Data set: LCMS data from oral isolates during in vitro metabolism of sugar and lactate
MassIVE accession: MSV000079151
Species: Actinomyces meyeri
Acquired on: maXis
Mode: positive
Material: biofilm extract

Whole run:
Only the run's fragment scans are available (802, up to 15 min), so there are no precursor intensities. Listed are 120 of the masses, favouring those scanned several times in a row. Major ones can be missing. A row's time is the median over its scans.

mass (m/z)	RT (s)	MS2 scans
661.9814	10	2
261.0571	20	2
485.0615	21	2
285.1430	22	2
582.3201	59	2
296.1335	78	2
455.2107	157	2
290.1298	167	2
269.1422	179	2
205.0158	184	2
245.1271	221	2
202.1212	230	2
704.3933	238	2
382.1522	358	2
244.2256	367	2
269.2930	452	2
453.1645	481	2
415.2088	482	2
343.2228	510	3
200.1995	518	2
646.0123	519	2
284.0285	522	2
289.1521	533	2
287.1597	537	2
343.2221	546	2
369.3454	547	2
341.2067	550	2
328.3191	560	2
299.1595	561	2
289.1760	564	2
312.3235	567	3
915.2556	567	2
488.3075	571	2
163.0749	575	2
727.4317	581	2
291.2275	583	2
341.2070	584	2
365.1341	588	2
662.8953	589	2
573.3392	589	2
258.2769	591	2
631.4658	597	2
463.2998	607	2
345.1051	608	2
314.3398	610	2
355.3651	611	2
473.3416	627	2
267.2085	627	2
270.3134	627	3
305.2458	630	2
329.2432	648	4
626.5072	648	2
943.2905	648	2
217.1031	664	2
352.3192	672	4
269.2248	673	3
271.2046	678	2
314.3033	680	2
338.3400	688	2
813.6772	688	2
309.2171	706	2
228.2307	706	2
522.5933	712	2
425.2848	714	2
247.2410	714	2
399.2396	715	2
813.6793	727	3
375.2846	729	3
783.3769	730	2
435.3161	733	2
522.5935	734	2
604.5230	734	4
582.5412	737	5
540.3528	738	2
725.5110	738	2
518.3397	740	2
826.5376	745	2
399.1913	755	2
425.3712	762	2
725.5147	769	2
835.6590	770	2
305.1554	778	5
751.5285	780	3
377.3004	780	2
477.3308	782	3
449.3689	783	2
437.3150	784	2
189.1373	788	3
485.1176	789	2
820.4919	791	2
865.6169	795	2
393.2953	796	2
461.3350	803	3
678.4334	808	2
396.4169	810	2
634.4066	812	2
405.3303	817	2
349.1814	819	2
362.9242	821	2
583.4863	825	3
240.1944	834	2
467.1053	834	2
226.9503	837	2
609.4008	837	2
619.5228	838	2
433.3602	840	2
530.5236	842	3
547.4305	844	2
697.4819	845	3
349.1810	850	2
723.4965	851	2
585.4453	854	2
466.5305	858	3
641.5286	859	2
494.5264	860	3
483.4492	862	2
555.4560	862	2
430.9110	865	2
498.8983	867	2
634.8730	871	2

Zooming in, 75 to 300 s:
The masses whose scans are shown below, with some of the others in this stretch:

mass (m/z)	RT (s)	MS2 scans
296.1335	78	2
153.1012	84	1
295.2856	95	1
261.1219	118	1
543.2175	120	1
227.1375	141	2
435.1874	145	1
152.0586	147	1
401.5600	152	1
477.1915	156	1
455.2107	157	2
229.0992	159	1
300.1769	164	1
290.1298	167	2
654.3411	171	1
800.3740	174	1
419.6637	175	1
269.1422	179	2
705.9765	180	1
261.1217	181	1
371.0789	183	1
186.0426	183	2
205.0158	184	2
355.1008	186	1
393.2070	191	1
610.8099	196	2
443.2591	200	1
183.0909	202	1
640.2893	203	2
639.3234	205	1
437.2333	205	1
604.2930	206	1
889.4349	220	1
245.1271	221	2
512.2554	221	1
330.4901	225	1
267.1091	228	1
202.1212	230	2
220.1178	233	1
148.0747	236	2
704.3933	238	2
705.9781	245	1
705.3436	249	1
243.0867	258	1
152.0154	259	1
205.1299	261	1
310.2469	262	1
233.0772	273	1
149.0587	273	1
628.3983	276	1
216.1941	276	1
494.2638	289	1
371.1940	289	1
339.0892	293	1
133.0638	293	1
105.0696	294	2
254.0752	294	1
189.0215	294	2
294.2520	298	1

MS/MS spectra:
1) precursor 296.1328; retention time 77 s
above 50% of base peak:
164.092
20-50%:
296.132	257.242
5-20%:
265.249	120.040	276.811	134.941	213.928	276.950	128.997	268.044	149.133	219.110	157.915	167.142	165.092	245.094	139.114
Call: Ion formula probably C12H18N5O4+. This scan alone may not settle the call. Estimated probability 0.67.
Structure candidates for C12H17N5O4 [M+H]+, most likely first: 13% N6,N6-Dimethyladenosine, CN(C)c1ncnc2c1ncn2C1OC(CO)C(O)C1O | 4% n6-ethyladenosine, CCNc1ncnc2c1ncn2C1OC(CO)C(O)C1O | 83% none of these
Fragment ions: 296.132 = C12H18N5O4+ precursor | 219.110 = C7H15N4O4+ | 164.092 = C7H10N5+

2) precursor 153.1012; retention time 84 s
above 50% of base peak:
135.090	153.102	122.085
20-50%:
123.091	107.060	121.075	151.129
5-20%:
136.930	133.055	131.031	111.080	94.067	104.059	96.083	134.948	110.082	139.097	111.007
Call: Formula candidates: C8H13N2O+, score 0.90. Under C8H13N2O+: fragments: 135.090 C8H11N2+, 123.091 C7H11N2+, 121.075 C7H9N2+, 111.080 C7H11O+, 107.060 C6H7N2+, 94.067 C6H8N+. Losses from the precursor: H2O to 135.090, CH4O to 121.075.

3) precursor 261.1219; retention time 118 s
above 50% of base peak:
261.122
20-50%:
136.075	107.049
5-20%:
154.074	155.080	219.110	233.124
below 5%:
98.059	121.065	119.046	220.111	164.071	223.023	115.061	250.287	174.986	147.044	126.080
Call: [M+H]+ of C14H16N2O3; a weak lead is cyclo(tyrosyl-prolyl), O=C1NC(Cc2ccc(O)cc2)C(=O)N2CCCC12 or something close to it. Estimated probability 0.58.
Fragment ions: 261.122 = C14H17N2O3+ precursor | 219.110 = C12H15N2O2+ | 164.071 = C9H10NO2+ | 155.080 = C7H11N2O2+ | 147.044 = C9H7O2+ | 136.075 = C8H10NO+ | 121.065 = C8H9O+ | 119.046 = C3H7N2O3+ | 107.049 = C7H7O+ | 98.059 = C5H8NO+

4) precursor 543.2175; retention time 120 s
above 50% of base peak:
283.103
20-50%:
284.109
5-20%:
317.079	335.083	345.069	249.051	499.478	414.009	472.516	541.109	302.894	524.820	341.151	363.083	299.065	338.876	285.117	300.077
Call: Comes out with scan 3, and together they fit one molecule, C14H16N2O3, as [M+H]+ there and [2M+Na]+ here. So this ion is probably C28H32N4NaO6+.
Fragment ions: 345.069 = C19H14NaO5+

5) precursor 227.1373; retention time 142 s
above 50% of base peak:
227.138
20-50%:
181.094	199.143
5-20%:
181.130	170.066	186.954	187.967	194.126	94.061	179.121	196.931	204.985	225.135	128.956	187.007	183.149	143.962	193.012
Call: Ion formula probably C11H19N2O3+. This scan alone may not settle the call.

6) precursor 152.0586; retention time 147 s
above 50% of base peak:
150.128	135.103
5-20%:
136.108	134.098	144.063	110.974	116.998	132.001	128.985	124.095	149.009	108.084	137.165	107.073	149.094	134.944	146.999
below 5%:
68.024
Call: Ion formula C5H6N5O+; adduct and structure open. This scan alone may not settle the call. Much of the strong signal is not assigned to this ion.

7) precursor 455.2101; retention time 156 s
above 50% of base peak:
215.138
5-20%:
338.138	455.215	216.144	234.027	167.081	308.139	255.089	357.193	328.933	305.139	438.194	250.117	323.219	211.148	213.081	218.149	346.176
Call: Ion formula probably C20H31N4O8+. This scan alone may not settle the call. Estimated probability 0.51.
Structure candidates for C20H30N4O8 [M+H]+, most likely first: 10% CC(C)C(NC(=O)C1CCCN1C(=O)C(CCC(=O)O)NC(=O)C1CCC(=O)N1)C(=O)O (in silico) | 90% none of these
Fragment ions: 455.215 = C20H31N4O8+ precursor | 346.176 = C18H24N3O4+ | 308.139 = C18H18N3O2+ | 250.117 = C12H16N3O3+ | 218.149 = C9H20N3O3+ | 215.138 = C10H19N2O3+ | 213.081 = C4H13N4O6+ | 211.148 = C16H19+ | 167.081 = C8H11N2O2+

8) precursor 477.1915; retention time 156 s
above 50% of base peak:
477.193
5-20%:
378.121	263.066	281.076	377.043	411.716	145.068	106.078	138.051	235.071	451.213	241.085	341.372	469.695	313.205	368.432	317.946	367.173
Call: Ion formula probably C20H30N4NaO8+. This ion alone may not settle the call. Estimated probability 0.54.
Fragment ions: 477.193 = C20H30N4NaO8+ precursor | 378.121 = C18H20NO8+ | 313.205 = C18H25N4O+

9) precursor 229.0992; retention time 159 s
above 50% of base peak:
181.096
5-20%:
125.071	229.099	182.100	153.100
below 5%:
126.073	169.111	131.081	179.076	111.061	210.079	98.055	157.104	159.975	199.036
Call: Ion C10H17N2O2S+, likely [M+H]+ of C10H16N2O2S; structure open. Estimated probability 0.94.
Structure candidates for C10H16N2O2S [M+H]+, most likely first: 35% cyclo(methionylpropyl), CSCCC1NC(=O)C2CCCN2C1=O | 65% none of these
Fragment ions: 229.099 = C10H17N2O2S+ precursor | 181.096 = C9H13N2O2+ | 153.100 = C8H13N2O+ | 125.071 = C6H9N2O+

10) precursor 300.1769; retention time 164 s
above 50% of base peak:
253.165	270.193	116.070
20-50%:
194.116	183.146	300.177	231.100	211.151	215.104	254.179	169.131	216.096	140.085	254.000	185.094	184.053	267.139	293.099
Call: Small ions: 116.070 C5H10NO2+.

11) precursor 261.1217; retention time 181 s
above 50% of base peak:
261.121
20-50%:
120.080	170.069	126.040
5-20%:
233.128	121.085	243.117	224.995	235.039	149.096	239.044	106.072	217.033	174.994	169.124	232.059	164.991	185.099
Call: Ion formula C14H17N2O3+; adduct and structure open. This scan alone may not settle the call.

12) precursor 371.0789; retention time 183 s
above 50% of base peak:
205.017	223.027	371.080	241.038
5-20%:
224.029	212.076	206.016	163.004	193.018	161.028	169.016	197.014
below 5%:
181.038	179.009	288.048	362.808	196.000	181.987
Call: Reads as metal adduct ion. Estimated probability 0.67.

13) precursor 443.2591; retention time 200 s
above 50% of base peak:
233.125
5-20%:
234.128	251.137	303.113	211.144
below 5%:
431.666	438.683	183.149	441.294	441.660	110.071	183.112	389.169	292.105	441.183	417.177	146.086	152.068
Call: Ion formula probably C22H36N4NaO4+. This scan alone may not settle the call. Estimated probability 0.77.
Fragment ions: 183.149 = C10H19N2O+ | 110.071 = C5H8N3+

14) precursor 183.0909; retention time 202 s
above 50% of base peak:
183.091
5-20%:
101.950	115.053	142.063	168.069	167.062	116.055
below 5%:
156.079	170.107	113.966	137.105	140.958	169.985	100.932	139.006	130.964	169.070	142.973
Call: Ion formula probably C12H11N2+.

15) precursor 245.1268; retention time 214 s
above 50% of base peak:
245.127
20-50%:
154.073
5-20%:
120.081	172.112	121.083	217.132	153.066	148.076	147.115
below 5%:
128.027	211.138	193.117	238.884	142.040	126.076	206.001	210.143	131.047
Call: Ion C14H17N2O2+, likely [M+H]+ of C14H16N2O2; structure open. This scan alone may not settle the call. Estimated probability 0.75.
Structure candidates for C14H16N2O2 [M+H]+, most likely first: 19% cyclo(L-Phe-D-Pro), O=C1NC(Cc2ccccc2)C(=O)N2CCCC12 | 81% none of these
Fragment ions: 245.127 = C14H17N2O2+ precursor | 217.132 = C13H17N2O+ | 172.112 = C12H14N+ | 153.066 = C7H9N2O2+ | 148.076 = C9H10NO+ | 147.115 = C11H15+ | 120.081 = C8H10N+

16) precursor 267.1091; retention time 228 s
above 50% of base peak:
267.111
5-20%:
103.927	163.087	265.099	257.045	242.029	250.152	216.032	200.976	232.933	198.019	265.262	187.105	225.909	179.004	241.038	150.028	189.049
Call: Ion formula C14H16N2NaO2+; adduct and structure open. This ion alone may not settle the call. Much of the strong signal is not assigned to this ion.

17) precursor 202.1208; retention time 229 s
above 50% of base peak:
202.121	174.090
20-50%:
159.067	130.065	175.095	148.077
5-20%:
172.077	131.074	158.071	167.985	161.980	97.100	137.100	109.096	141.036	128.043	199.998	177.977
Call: Tentatively 6-ethoxy-2,4-dimethylquinoline, CCOc1ccc2nc(C)cc(C)c2c1 (C13H15NO, [M+H]+). This scan alone may not settle the call. Estimated probability 0.60.
Structure candidates for C13H15NO [M+H]+, most likely first: 60% 6-ethoxy-2,4-dimethylquinoline, CCOc1ccc2nc(C)cc(C)c2c1 | 40% none of these
Fragment ions: 202.121 = C13H16NO+ precursor | 174.090 = C11H12NO+ | 172.077 = C11H10NO+ | 148.077 = C9H10NO+ | 130.065 = C9H8N+ | 97.100 = C7H13+

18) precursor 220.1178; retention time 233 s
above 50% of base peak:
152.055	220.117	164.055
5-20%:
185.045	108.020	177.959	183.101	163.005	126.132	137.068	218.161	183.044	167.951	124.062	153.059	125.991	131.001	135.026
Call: Ion C10H14N5O+, likely [M+H]+ of C10H13N5O; structure open. This scan alone may not settle the call. Estimated probability 0.90.
Structure candidates for C10H13N5O [M+H]+, most likely first: 38% 8-oxo-isopentenyladenine, CC(C)=CCNc1ncnc2[nH]c(=O)[nH]c12 | 16% 6-(3-methylbut-2-enylimino)-3,5-dihydropurin-2-one, CC(C)=CCN=C1NC(=O)NC2=NC=NC21 | 46% none of these
Fragment ions: 220.117 = C10H14N5O+ precursor | 164.055 = C6H6N5O+ | 152.055 = C5H6N5O+ | 108.020 = C4H2N3O+

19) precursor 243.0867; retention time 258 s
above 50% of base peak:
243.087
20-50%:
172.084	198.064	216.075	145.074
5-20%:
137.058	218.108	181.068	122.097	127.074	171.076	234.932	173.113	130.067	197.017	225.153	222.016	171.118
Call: Ion formula probably C12H11N4O2+.

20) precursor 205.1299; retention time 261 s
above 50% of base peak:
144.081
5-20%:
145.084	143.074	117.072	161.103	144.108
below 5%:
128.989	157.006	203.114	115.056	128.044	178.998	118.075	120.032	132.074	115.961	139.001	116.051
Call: Ion formula probably C10H18N2NaO+. This scan alone may not settle the call. Much of the strong signal is not assigned to this ion.

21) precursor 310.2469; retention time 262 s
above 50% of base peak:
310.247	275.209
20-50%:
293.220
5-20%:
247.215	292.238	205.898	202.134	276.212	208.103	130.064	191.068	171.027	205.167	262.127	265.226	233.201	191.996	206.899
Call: Formula candidates: C17H32N3O2+, score 0.73. If right, neutral C17H31N3O2, [M+H]+. Under C17H32N3O2+: assigned ions: 293.220 C17H29N2O2+, 292.238 C17H30N3O+, 275.209 C17H27N2O+, 265.226 C16H29N2O+, 247.215 C16H27N2+, 233.201 C15H25N2+, 205.167 C13H21N2+, 130.064 C9H8N+. Losses from the precursor: NH3 to 293.220, H2O + NH3 to 275.209.

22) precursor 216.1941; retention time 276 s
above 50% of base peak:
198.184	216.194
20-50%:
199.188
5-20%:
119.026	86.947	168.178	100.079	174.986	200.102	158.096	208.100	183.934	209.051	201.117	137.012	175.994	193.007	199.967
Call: Ion C12H26NO2+, likely [M+H]+ of C12H25NO2; structure open. This scan alone may not settle the call. Estimated probability 0.81.
Fragment ions: 216.194 = C12H26NO2+ precursor | 198.184 = C12H24NO+

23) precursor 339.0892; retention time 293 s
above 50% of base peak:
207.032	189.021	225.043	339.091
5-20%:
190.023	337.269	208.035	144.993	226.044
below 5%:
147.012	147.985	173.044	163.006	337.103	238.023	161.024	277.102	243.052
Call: Reads as siloxane background ion. Estimated probability 0.95.

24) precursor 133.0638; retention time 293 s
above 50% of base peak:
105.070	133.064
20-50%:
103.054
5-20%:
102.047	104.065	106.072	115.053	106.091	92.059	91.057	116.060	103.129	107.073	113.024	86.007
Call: Ion formula probably C9H9O+. Estimated probability 0.79.
Fragment ions: 133.064 = C9H9O+ precursor | 115.053 = C9H7+ | 105.070 = C8H9+ | 103.054 = C8H7+

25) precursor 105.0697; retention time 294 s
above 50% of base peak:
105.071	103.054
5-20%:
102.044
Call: Ion formula probably C8H9+. May be an in-source fragment.

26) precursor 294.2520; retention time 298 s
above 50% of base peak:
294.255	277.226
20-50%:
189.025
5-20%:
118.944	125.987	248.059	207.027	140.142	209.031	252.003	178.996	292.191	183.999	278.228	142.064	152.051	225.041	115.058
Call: Formula candidates: C17H32N3O+, score 0.30. Losses from the precursor: NH3 to 277.226. Small ions: 140.142 C9H18N+.

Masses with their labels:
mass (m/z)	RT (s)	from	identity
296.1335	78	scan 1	tentatively C12H18N5O4+
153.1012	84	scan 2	unlabelled
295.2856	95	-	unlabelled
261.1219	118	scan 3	tentatively cyclo(tyrosyl-prolyl) or an isomer, C14H16N2O3 [M+H]+
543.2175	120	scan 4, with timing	probably [2M+Na]+ of the molecule that gives 261.1219 (tentatively cyclo(tyrosyl-prolyl) or an isomer)
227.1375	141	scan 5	tentatively C11H19N2O3+
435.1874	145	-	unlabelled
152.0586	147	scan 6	probably C5H6N5O+ (the spectrum may be mixed)
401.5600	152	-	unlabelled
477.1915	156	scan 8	tentatively C20H30N4NaO8+
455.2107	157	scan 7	tentatively C20H31N4O8+
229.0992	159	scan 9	probably C10H16N2O2S [M+H]+
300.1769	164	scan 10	unlabelled
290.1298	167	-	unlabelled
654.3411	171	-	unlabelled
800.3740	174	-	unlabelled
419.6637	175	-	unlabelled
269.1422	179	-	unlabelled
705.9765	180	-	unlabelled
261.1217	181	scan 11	probably C14H17N2O3+
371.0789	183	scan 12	probably a metal adduct ion
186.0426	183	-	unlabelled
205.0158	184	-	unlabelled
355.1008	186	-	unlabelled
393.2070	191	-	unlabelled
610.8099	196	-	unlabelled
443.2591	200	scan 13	tentatively C22H36N4NaO4+
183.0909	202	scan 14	tentatively C12H11N2+
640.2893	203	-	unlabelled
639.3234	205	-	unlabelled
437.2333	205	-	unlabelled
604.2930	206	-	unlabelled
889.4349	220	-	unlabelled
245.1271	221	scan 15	probably C14H16N2O2 [M+H]+
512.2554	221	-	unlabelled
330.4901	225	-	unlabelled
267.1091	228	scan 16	probably C14H16N2NaO2+ (the spectrum may be mixed)
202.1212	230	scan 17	tentatively 6-ethoxy-2,4-dimethylquinoline, C13H15NO [M+H]+
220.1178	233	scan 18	probably C10H13N5O [M+H]+
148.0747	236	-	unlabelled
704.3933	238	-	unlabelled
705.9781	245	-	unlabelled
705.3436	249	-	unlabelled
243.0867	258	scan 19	tentatively C12H11N4O2+
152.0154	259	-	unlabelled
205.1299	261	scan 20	tentatively C10H18N2NaO+ (the spectrum may be mixed)
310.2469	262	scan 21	unlabelled
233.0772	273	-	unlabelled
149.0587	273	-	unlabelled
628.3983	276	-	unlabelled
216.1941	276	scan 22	probably C12H25NO2 [M+H]+
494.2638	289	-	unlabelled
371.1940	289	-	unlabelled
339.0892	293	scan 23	probably a siloxane background ion
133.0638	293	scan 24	tentatively C9H9O+
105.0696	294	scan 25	tentatively C8H9+
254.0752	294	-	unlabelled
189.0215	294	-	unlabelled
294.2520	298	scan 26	unlabelled

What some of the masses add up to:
- At 118 s, 2 masses probably come from one molecule, tentatively cyclo(tyrosyl-prolyl) or an isomer (C14H16N2O3): 261.1219 [M+H]+ and 543.2175 [2M+Na]+.